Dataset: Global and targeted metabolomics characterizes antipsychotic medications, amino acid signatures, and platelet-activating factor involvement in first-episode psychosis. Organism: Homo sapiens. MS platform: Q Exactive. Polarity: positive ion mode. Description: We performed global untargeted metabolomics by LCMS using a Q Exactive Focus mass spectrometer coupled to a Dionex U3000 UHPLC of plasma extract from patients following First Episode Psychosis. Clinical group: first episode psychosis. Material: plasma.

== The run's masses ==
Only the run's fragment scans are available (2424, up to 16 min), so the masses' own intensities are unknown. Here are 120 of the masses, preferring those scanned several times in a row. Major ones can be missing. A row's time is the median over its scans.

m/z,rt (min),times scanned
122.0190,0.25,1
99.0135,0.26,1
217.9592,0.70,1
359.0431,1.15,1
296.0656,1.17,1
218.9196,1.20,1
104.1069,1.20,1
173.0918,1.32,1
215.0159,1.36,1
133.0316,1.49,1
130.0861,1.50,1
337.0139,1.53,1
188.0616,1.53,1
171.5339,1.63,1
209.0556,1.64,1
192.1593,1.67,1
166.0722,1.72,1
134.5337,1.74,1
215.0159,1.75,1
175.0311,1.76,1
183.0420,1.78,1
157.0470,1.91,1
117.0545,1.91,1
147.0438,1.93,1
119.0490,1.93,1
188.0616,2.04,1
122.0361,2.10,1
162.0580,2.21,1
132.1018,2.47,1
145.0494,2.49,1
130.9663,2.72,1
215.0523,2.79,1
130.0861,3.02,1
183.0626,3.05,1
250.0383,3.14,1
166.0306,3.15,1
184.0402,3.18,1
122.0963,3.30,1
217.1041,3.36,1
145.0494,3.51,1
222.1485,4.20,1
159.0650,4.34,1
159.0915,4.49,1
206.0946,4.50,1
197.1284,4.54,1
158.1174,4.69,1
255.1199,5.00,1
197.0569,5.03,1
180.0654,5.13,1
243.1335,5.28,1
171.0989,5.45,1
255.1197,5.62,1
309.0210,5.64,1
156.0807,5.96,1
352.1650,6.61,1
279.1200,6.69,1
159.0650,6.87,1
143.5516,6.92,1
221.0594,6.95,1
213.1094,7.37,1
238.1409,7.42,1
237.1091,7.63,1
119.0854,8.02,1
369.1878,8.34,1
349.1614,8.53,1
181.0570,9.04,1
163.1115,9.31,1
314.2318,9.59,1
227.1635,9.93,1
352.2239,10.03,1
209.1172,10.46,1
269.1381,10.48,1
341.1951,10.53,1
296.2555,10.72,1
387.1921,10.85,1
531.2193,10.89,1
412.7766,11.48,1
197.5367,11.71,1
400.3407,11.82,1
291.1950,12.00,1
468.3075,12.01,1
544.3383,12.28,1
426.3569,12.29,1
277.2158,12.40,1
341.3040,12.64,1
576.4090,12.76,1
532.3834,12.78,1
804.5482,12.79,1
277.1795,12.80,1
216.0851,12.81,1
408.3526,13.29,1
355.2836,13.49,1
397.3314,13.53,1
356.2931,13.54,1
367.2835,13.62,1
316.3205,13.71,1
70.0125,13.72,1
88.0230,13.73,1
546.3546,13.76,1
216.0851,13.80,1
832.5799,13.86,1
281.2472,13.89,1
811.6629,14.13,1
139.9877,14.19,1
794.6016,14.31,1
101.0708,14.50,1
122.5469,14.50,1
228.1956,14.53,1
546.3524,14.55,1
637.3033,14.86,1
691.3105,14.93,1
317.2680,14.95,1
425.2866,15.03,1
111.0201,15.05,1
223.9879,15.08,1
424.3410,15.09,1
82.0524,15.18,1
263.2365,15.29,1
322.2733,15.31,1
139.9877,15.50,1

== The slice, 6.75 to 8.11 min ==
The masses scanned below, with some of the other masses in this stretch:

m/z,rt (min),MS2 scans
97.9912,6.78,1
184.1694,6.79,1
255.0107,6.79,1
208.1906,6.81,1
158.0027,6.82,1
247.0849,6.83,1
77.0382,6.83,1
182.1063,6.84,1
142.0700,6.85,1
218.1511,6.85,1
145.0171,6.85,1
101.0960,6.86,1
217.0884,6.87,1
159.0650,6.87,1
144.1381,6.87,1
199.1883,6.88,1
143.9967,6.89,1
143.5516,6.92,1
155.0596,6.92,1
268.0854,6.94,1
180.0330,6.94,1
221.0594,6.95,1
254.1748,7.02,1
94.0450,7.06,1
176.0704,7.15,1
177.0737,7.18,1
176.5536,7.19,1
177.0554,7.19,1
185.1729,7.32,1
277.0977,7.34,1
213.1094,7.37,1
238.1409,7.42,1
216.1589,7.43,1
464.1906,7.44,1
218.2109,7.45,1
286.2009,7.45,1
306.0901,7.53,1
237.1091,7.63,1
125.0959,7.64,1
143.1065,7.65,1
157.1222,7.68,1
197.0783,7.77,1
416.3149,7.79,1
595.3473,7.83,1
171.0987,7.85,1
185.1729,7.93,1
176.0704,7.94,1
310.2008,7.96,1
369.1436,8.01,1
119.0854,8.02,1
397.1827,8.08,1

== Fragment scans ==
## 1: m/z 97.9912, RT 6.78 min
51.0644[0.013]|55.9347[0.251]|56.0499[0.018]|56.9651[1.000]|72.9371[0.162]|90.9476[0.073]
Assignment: Reads as inorganic or metal-containing ion.

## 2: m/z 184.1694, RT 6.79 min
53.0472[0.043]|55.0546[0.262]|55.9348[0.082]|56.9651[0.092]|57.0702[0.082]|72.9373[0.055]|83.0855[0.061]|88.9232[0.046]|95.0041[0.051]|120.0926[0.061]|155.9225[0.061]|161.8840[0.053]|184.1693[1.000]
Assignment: Composition C11H22NO+; not identified further.

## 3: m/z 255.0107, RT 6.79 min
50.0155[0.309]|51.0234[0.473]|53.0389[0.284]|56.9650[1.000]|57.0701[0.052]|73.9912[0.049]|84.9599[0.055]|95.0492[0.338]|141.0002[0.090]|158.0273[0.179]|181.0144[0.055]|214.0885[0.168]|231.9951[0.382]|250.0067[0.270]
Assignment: Low-mass fragments fit 53.0389 C4H5+, 51.0234 C4H3+.

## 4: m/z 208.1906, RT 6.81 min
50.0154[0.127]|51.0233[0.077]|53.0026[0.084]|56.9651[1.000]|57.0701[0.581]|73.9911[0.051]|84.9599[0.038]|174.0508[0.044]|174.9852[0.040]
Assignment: No annotation.

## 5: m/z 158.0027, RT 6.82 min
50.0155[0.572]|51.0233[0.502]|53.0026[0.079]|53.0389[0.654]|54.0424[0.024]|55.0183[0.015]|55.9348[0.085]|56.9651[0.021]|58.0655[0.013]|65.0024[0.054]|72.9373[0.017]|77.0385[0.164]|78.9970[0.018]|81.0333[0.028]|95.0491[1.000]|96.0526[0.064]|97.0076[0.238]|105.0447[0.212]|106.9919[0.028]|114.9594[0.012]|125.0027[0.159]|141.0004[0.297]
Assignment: Low-mass fragments fit 51.0233 C4H3+.

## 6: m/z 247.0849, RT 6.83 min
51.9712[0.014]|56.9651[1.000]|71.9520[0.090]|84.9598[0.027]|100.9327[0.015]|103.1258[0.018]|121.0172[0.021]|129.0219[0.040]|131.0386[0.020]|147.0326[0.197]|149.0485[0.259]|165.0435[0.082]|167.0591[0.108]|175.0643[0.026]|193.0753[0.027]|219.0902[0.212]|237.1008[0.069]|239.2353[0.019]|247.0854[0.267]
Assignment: Likely calcium adduct ion: CaC9H19O5+.

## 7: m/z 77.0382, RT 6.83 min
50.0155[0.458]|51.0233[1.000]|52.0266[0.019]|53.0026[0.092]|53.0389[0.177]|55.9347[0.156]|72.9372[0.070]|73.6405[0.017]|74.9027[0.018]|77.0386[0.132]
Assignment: Tentative composition C6H5+.
Structure candidates for C6H6O [M+H-H2O]+, most likely first: 0.40 Phenol, Oc1ccccc1; 0.60 other
Peak assignments: 50.0155 C4H2+•; 51.0233 C4H3+ (C2H2 lost); 77.0386 C6H5+ precursor

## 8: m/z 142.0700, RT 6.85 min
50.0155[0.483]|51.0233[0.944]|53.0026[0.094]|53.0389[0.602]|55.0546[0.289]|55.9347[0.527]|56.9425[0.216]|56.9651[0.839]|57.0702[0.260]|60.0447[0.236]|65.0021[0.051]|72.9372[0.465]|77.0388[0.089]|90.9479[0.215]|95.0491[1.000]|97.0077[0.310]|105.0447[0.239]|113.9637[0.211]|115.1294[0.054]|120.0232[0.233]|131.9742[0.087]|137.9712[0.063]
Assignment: Low-mass fragments fit 57.0702 C4H9+, 55.0546 C4H7+, 53.0389 C4H5+, 51.0233 C4H3+.

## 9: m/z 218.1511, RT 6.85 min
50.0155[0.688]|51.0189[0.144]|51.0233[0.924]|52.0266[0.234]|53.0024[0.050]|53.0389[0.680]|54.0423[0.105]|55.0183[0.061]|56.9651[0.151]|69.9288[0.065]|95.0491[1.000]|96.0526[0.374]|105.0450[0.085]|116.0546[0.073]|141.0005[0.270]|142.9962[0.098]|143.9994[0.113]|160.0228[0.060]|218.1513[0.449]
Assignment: Ion C12H21NNaO+, likely [M+Na]+ of C12H21NO; structure open. Another ion of the same compound would help confirm this.
Peak assignments: 50.0155 C4H2+•; 51.0233 C4H3+ (C8H18NNaO lost); 53.0024 C3HO+ (C9H20NNa lost); 53.0389 C4H5+ (C8H16NNaO lost); 55.0183 C3H3O+ (C9H18NNa lost); 95.0491 C6H7O+ (C6H14NNa lost); 218.1513 C12H21NNaO+ precursor

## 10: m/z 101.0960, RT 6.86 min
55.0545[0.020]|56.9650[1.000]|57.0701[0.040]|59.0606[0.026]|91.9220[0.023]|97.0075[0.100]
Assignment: Composition C6H13O+; not identified further. Much of the strong signal is not assigned to this ion.

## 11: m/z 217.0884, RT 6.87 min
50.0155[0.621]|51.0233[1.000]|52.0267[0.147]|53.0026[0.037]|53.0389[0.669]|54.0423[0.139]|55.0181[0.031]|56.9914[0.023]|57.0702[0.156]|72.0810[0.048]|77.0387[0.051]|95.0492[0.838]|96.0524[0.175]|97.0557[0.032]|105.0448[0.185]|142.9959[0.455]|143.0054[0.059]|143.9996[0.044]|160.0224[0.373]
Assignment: Low-mass fragments fit 95.0492 C6H7O+, 57.0702 C4H9+, 53.0389 C4H5+, 51.0233 C4H3+. Candidate ion formulas, none certain: C10H17O3S+ 0.15.

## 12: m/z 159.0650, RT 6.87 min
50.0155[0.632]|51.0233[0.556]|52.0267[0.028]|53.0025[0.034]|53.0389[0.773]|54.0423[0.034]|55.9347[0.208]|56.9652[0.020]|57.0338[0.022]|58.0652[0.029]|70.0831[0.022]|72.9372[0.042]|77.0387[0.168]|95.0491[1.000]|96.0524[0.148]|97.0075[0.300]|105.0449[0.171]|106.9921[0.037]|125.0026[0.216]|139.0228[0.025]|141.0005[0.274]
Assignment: Ion C7H11O4+, likely [M+H]+ of C7H10O4; structure open.
Peak assignments: 50.0155 C4H2+•; 51.0233 C4H3+ (C3H8O4 lost); 53.0389 C4H5+ (C3H6O4 lost); 77.0387 C6H5+; 95.0491 C6H7O+ (CH2O2 + H2O lost)

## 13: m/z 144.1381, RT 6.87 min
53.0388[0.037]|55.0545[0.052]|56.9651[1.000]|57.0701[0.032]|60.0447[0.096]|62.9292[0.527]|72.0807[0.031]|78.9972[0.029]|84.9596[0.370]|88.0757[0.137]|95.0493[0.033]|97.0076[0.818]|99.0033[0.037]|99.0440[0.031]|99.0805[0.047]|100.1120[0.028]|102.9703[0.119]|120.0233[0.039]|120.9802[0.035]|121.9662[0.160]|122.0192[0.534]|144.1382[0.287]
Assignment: Ion C8H18NO+, likely [M+H]+ of C8H17NO; structure open. Much of the strong signal is not assigned to this ion.

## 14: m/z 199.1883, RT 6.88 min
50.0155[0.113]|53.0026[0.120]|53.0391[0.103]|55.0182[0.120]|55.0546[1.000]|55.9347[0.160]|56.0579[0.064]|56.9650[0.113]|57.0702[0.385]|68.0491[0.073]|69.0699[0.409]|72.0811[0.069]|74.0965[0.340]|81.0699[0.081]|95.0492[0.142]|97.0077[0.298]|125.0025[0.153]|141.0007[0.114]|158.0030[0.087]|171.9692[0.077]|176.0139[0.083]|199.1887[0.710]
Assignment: Low-mass fragments fit 74.0965 C4H12N+.

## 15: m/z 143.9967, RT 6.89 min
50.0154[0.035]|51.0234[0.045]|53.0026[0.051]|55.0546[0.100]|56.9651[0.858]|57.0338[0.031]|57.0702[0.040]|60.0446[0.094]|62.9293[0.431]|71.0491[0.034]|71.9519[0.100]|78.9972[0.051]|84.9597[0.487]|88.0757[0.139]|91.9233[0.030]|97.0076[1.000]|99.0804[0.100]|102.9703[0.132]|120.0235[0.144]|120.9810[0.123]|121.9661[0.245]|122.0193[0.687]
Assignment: Reads as inorganic or metal-containing ion. A better scan would help confirm this.

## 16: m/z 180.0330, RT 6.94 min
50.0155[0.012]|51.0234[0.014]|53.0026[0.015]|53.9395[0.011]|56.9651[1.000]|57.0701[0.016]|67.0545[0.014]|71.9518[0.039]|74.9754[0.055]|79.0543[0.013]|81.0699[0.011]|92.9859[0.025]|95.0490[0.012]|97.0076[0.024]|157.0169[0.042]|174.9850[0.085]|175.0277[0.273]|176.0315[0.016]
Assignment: Likely calcium adduct ion: CaC7H10NO2+.

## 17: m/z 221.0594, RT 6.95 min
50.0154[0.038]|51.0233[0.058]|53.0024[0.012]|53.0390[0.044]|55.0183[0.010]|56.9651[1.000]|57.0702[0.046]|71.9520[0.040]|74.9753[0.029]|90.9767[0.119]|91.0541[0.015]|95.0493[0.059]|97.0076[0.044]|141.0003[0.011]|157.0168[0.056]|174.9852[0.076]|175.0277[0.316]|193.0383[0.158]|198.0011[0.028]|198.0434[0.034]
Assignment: Low-mass fragments fit 95.0493 C6H7O+, 51.0233 C4H3+.

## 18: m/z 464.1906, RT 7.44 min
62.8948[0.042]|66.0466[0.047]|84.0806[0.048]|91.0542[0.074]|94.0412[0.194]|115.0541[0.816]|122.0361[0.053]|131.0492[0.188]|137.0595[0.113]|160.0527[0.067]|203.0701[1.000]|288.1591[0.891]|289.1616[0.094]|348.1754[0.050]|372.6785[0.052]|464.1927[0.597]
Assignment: Ion C23H30NO9+, likely [M+H]+ of C23H29NO9; structure open. Likely class: Organooxygen compounds.
Structure candidates for C23H29NO9 [M+H]+, most likely first: 0.22 COc1cc(C=CC=CC(=O)N2CCCCC2)ccc1OC1OC(C(=O)O)C(O)C(O)C1O (in silico); 0.78 other
Peak assignments: 84.0806 C5H10N+; 91.0542 C7H7+; 94.0412 C6H6O+•; 115.0541 C9H7+; 131.0492 C9H7O+; 137.0595 C8H9O2+; 203.0701 C12H11O3+; 288.1591 C17H22NO3+ (C6H8O6 lost); 464.1927 C23H30NO9+ precursor

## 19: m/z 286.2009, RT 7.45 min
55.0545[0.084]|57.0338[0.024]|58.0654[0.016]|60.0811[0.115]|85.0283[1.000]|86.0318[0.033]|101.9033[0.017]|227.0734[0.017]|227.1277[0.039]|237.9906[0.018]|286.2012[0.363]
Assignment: Level 3: CAR 8:1 | C15H27NO4 | [M+H]+. Double-bond position and branching are not determined.
Peak assignments: 55.0545 C4H7+; 60.0811 C3H10N+; 85.0283 C4H5O2+; 286.2012 C15H28NO4+ precursor

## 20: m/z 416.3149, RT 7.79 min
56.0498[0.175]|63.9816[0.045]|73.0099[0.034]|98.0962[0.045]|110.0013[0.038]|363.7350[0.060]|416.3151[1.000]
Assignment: Composition C26H42NO3+; not identified further.
Structure candidates for C26H41NO3 [M+H]+, most likely first: 0.11 C=CCC(CC)OOC1(CC)CCCC(c2ccc(OC3CCC(N)CC3)cc2)C1; 0.05 CC(C)(C)C1CCC(Oc2ccc(C3CCN(CCCCC(=O)O)CC3)cc2)CC1; 0.84 other
Peak assignments: 56.0498 C3H6N+; 98.0962 C6H12N+; 416.3151 C26H42NO3+ precursor

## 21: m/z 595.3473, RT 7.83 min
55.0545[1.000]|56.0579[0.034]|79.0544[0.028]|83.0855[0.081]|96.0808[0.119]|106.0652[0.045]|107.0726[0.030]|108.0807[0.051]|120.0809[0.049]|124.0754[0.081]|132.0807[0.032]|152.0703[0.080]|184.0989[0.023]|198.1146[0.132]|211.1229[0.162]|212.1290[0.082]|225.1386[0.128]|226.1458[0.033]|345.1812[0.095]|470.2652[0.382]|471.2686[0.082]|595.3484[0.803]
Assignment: Low-mass fragments fit 108.0807 C7H10N+, 96.0808 C6H10N+, 83.0855 C6H11+, 55.0545 C4H7+.

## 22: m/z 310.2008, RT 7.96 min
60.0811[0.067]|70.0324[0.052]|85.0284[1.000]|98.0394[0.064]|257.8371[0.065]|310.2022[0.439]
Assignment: Composition C17H28NO4+; not identified further.
Peak assignments: 60.0811 C3H10N+; 85.0284 C4H5O2+; 310.2022 C17H28NO4+ precursor

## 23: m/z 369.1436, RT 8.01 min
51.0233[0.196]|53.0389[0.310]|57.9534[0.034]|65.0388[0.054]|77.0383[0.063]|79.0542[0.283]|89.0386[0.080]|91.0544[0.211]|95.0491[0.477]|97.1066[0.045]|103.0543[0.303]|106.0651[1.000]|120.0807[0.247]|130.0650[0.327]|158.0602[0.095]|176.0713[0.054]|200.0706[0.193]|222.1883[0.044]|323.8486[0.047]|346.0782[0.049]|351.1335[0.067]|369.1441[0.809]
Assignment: Candidate ion formulas, none certain: C20H21N2O5+ 0.87. The first would be C20H20N2O5 as [M+H]+. If C20H21N2O5+: fragments: 351.1335 C20H19N2O4+, 200.0706 C12H10NO2+, 176.0713 C10H10NO2+, 158.0602 C10H8NO+, 130.0650 C9H8N+, 120.0807 C8H10N+, 106.0651 C7H8N+, 103.0543 C8H7+, 95.0491 C6H7O+, 91.0544 C7H7+, 89.0386 C7H5+, 79.0542 C6H7+, 77.0383 C6H5+, 65.0388 C5H5+, 53.0389 C4H5+, 51.0233 C4H3+.

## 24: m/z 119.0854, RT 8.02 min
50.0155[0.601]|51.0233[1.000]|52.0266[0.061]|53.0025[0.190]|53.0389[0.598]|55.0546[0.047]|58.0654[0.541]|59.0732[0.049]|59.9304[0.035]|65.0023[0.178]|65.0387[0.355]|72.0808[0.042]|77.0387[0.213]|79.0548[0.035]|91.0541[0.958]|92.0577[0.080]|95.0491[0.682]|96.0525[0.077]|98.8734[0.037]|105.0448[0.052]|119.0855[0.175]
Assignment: Composition C9H11+; not identified further.
Peak assignments: 50.0155 C4H2+•; 51.0233 C4H3+ (C5H8 lost); 53.0389 C4H5+ (C5H6 lost); 55.0546 C4H7+ (C5H4 lost); 65.0387 C5H5+ (C4H6 lost); 77.0387 C6H5+ (C3H6 lost); 91.0541 C7H7+ (C2H4 lost); 119.0855 C9H11+ precursor

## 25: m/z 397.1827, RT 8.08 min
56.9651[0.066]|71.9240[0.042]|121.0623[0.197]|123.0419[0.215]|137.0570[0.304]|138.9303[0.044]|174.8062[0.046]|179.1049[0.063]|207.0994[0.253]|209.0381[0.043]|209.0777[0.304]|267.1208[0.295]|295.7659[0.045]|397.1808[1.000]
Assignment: Ion C18H30NaO8+, likely [M+Na]+ of C18H30O8; structure open.
Peak assignments: 121.0623 C6H10NaO+; 123.0419 C5H8NaO2+; 137.0570 C6H10NaO2+; 179.1049 C9H16NaO2+; 207.0994 C10H16NaO3+ (C8H14O5 lost); 209.0777 C9H14NaO4+ (C9H16O4 lost); 267.1208 C12H20NaO5+ (C6H10O3 lost); 397.1808 C18H30NaO8+ precursor

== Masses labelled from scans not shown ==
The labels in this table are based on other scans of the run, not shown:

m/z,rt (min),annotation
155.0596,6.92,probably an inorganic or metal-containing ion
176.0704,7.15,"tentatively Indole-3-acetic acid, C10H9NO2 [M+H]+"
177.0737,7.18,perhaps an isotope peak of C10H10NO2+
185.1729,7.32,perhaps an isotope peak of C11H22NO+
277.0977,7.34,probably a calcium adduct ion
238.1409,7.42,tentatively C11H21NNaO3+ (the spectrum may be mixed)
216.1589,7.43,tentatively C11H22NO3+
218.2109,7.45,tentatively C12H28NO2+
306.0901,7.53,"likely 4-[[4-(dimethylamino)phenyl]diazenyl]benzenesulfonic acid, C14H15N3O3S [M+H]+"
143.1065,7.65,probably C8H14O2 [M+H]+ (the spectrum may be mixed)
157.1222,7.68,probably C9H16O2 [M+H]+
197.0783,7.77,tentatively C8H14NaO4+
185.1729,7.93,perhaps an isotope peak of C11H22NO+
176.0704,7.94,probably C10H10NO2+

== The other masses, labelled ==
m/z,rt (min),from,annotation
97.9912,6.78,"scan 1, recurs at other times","probably an inorganic or metal-containing ion (perhaps background, or a peak's tail)"
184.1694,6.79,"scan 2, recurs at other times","probably C11H22NO+ (perhaps background, or a peak's tail)"
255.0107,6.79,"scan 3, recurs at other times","unlabelled (perhaps background, or a peak's tail)"
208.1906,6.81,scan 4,unlabelled
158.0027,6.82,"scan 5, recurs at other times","unlabelled (perhaps background, or a peak's tail)"
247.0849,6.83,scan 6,probably a calcium adduct ion
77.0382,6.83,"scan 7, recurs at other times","tentatively C6H5+ (perhaps background, or a peak's tail)"
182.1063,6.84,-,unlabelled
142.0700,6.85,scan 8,unlabelled
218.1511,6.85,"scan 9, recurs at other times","probably C12H21NO [M+Na]+ (perhaps background, or a peak's tail)"
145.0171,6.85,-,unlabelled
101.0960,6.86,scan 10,probably C6H13O+ (the spectrum may be mixed)
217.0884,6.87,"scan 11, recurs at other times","unlabelled (perhaps background, or a peak's tail)"
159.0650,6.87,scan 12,probably C7H10O4 [M+H]+
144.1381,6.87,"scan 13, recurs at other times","probably C8H17NO [M+H]+ (the spectrum may be mixed) (perhaps background, or a peak's tail)"
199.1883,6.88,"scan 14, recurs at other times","unlabelled (perhaps background, or a peak's tail)"
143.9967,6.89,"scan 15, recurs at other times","probably an inorganic or metal-containing ion (perhaps background, or a peak's tail)"
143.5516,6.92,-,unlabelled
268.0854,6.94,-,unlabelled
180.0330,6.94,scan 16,probably a calcium adduct ion
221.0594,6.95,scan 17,unlabelled
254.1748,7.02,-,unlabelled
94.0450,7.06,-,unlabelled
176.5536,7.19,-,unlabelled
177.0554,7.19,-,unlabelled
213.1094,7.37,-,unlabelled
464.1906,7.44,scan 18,probably C23H29NO9 [M+H]+
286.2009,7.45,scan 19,"CAR 8:1, C15H27NO4 [M+H]+"
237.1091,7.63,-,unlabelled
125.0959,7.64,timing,probably [M+H-H2O]+ of the molecule that gives 143.1065 (C8H14O2)
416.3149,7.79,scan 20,C26H42NO3+
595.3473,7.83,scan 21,unlabelled
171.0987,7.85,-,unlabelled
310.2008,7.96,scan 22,C17H28NO4+
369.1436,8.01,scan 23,unlabelled
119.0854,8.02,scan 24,C9H11+
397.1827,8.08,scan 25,probably C18H30O8 [M+Na]+

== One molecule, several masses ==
- At 7.65 min, 2 masses probably come from one molecule, C8H14O2: 143.1065 [M+H]+ and 125.0959 [M+H-H2O]+.